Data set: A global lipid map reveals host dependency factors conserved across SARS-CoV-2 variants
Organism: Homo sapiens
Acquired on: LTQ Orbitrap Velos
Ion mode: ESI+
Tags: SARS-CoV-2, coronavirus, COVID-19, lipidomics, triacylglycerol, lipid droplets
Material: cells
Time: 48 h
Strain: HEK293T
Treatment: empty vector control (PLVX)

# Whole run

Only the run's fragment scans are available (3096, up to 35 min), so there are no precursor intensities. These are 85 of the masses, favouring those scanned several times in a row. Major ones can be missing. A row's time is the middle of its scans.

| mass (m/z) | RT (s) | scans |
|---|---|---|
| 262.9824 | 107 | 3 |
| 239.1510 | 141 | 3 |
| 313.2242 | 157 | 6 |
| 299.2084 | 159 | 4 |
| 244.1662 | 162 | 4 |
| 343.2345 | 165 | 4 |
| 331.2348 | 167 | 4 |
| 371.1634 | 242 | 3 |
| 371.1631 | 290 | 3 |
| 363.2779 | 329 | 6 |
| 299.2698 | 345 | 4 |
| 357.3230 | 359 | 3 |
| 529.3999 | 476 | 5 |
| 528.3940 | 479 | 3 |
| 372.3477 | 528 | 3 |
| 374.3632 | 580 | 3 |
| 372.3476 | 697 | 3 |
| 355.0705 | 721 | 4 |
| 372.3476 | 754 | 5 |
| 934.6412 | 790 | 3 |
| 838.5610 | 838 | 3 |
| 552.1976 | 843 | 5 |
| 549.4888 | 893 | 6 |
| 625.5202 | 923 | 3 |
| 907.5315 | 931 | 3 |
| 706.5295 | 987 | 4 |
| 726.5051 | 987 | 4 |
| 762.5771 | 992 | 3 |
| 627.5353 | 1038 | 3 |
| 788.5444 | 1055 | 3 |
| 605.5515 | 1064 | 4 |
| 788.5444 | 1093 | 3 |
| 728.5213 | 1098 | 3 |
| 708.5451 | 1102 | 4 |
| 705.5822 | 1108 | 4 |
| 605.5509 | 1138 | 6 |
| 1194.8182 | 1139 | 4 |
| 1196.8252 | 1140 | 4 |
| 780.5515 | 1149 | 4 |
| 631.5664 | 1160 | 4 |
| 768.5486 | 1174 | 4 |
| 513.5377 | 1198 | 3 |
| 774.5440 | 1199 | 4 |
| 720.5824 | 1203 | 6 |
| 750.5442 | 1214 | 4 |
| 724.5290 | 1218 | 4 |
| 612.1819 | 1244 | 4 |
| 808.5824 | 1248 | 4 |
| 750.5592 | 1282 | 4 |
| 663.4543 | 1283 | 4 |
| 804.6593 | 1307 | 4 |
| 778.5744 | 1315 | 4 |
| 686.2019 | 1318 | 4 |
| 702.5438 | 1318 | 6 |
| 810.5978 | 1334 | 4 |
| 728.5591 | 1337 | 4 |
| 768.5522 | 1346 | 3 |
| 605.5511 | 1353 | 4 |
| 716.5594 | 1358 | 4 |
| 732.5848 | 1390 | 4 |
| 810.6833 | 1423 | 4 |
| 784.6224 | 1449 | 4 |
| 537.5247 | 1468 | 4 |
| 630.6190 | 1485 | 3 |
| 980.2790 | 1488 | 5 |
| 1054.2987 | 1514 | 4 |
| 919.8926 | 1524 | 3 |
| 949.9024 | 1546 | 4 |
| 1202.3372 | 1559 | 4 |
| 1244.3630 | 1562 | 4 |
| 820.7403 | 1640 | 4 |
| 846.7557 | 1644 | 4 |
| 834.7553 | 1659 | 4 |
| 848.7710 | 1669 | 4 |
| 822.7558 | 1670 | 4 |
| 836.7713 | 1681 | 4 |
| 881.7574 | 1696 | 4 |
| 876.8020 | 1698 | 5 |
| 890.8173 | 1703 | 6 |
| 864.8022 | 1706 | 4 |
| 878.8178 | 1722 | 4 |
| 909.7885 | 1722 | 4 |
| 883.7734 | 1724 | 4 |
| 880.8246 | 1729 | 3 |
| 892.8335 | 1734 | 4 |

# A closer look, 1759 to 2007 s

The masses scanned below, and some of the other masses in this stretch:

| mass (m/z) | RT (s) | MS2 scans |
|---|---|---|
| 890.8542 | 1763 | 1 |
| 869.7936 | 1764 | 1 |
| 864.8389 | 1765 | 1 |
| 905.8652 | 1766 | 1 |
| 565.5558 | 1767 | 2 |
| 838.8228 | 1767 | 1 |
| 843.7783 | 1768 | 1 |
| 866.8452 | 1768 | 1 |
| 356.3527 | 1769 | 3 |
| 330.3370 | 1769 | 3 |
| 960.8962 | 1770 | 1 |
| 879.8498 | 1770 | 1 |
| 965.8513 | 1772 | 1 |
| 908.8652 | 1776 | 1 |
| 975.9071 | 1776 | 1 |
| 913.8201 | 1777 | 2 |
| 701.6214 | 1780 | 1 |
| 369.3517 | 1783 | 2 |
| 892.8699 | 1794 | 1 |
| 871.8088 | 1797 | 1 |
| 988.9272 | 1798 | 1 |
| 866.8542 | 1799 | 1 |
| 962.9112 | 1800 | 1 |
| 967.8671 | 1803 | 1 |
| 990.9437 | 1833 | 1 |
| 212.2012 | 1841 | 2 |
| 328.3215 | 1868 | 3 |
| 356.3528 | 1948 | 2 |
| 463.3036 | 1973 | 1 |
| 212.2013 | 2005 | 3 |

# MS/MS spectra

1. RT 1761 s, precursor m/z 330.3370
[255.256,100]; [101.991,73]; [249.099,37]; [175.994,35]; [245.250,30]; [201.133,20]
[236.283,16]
Ion formula C20H44NO2+; adduct and structure open. Some main peaks are unassigned, so the spectrum may be mixed.

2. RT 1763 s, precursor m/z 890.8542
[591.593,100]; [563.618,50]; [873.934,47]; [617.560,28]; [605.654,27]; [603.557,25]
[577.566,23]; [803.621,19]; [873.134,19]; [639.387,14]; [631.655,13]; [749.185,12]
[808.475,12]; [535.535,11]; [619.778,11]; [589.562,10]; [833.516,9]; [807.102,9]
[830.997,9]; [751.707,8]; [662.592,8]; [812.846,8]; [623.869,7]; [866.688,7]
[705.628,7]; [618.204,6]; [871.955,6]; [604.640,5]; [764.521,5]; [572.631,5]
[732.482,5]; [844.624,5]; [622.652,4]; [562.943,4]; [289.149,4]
Tentative composition C57H112NO5+.

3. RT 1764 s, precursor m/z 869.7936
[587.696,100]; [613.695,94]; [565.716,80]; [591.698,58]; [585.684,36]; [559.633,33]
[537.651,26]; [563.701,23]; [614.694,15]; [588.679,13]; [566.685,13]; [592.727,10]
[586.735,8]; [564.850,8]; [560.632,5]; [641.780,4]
Tentative composition C55H106NaO5+. Another ion of the same compound would help confirm this.

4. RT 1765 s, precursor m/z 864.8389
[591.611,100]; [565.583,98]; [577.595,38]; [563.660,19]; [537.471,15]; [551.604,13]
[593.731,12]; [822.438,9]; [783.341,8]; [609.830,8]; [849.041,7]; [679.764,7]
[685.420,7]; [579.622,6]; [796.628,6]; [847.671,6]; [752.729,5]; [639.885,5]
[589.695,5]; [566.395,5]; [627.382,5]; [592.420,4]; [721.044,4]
Tentative composition C55H110NO5+.

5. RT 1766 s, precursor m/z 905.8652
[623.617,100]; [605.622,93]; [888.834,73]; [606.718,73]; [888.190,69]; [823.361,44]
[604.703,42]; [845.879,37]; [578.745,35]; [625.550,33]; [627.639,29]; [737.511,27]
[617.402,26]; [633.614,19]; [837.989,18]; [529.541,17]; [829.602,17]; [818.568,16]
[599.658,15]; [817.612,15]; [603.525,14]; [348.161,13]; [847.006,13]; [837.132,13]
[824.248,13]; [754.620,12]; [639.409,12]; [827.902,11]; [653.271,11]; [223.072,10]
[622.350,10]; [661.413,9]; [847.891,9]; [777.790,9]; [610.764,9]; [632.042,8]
Tentative composition C57H113N2O5+.

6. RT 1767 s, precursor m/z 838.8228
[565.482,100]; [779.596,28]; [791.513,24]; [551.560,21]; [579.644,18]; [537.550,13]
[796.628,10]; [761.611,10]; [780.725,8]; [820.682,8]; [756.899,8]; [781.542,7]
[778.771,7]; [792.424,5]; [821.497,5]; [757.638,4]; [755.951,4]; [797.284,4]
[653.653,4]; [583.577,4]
Tentative composition C53H108NO5+.

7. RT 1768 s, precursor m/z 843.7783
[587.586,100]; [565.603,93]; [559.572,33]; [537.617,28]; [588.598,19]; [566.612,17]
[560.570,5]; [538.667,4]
Tentative composition C53H104NaO5+. Another ion of the same compound would help confirm this.

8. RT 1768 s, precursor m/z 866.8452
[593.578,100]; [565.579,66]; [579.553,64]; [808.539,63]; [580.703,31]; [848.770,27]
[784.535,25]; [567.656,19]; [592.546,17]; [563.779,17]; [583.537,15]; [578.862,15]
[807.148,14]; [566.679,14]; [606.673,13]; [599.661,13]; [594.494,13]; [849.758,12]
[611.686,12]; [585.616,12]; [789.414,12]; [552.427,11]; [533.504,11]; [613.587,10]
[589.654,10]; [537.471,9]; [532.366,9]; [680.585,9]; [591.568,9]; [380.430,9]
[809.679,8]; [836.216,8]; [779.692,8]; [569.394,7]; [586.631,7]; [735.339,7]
Tentative composition C55H110NO5+. The selected precursor is its M+2 isotope peak.

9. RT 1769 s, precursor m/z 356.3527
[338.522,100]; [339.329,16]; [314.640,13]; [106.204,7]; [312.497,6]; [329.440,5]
Ion formula C22H46NO2+; adduct and structure open. Some main peaks are unassigned, so the spectrum may be mixed.

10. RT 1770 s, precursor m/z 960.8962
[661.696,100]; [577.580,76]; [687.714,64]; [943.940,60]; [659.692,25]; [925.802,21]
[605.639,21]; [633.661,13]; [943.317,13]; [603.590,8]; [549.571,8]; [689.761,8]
Tentative composition C61H118NO6+.

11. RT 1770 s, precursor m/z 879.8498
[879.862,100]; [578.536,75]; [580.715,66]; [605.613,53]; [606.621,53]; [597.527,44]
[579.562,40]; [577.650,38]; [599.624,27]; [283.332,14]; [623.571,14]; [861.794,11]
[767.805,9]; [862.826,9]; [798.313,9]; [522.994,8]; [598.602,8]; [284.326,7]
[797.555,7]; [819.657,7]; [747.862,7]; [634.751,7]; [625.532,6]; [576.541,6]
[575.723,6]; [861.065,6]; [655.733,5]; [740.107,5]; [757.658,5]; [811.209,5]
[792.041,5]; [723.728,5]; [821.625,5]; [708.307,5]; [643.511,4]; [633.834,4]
Tentative composition C55H111N2O5+. Another ion of the same compound would help confirm this.

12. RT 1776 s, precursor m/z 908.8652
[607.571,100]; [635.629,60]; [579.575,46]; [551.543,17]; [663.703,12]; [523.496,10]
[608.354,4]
[M+NH4]+ of TG 54:0, C57H110O6 (rule-based lipid annotation).
Peak assignments: 663.703: C45H91O2+

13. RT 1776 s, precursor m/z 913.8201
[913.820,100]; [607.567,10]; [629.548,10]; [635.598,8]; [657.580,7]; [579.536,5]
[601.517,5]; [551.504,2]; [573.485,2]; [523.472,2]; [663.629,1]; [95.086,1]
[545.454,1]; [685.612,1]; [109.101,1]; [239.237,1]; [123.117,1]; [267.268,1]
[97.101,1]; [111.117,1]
Elutes with scan 12, and the two masses fit one molecule, C57H110O6, as [M+NH4]+ there and [M+Na]+ here. So this ion is probably C57H110NaO6+.
Peak assignments: 913.820: C57H110NaO6+ precursor; 685.612: C43H82NaO4+; 657.580: C41H78NaO4+; 629.548: C39H74NaO4+; 601.517: C37H70NaO4+; 579.536: C37H71O4+; 573.485: C35H66NaO4+; 545.454: C33H62NaO4+; 267.268: C18H35O+; 239.237: C16H31O+; 123.117: C9H15+; 111.117: C8H15+; 109.101: C8H13+; 97.101: C7H13+; 95.086: C7H11+

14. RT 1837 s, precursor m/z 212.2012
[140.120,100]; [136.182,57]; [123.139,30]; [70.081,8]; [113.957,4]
Ion formula C13H26NO+; adduct and structure open. (p = 0.97)

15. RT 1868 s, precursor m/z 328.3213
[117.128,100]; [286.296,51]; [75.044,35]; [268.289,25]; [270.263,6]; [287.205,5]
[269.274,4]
Ion formula C20H42NO2+; adduct and structure open. (p = 0.99).
Peak assignments: 117.128: C7H17O+; 75.044: C3H7O2+

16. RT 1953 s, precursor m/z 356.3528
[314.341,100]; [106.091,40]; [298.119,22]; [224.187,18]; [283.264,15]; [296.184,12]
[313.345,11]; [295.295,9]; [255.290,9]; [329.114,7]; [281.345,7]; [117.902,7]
Ion formula C22H46NO2+; adduct and structure open. (p = 0.93).
Peak assignments: 314.341: C20H44NO+ (C2H2O lost); 283.264: C18H35O2+ (C4H11N lost)

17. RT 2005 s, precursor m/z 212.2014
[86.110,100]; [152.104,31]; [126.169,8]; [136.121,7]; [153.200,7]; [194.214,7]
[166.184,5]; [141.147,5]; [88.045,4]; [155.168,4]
Ion formula C13H26NO+; adduct and structure open. (p = 0.92)

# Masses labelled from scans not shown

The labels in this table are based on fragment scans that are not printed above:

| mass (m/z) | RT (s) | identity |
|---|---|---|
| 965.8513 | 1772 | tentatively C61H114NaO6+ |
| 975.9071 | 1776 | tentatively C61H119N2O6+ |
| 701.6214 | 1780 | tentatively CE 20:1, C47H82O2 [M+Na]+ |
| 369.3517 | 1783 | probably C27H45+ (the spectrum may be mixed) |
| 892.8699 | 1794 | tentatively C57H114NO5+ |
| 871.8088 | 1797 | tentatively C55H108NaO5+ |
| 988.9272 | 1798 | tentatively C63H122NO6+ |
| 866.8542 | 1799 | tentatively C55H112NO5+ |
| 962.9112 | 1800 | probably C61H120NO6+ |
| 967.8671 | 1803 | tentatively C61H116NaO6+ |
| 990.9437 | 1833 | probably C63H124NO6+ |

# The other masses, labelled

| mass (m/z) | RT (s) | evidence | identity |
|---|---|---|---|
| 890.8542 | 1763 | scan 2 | tentatively C57H112NO5+ |
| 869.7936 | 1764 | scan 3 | tentatively C55H106NaO5+ |
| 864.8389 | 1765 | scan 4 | tentatively C55H110NO5+ |
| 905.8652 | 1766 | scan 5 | tentatively C57H113N2O5+ |
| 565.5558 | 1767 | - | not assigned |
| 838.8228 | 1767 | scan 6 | tentatively C53H108NO5+ |
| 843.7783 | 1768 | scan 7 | tentatively C53H104NaO5+ |
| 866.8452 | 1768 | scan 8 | perhaps an isotope peak of C55H110NO5+ |
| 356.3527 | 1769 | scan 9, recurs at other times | probably C22H46NO2+ (the spectrum may be mixed) (perhaps background, or a peak's tail) |
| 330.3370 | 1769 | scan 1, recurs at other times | probably C20H44NO2+ (the spectrum may be mixed) (perhaps background, or a peak's tail) |
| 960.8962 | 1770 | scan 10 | tentatively C61H118NO6+ |
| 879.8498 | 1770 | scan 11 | tentatively C55H111N2O5+ |
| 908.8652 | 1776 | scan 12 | TG 54:0, C57H110O6 [M+NH4]+ |
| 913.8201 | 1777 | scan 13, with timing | probably [M+Na]+ of the molecule that gives 908.8652 (TG 54:0) |
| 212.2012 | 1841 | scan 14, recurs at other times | C13H26NO+ (perhaps background, or a peak's tail) |
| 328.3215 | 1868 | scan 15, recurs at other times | C20H42NO2+ (perhaps background, or a peak's tail) |
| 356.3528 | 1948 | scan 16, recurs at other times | C22H46NO2+ (perhaps background, or a peak's tail) |
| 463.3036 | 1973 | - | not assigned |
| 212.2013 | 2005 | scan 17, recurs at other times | C13H26NO+ (perhaps background, or a peak's tail) |

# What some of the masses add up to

- At 1776 s, 2 masses probably come from one molecule, TG 54:0 (C57H110O6): 908.8652 [M+NH4]+ and 913.8201 [M+Na]+.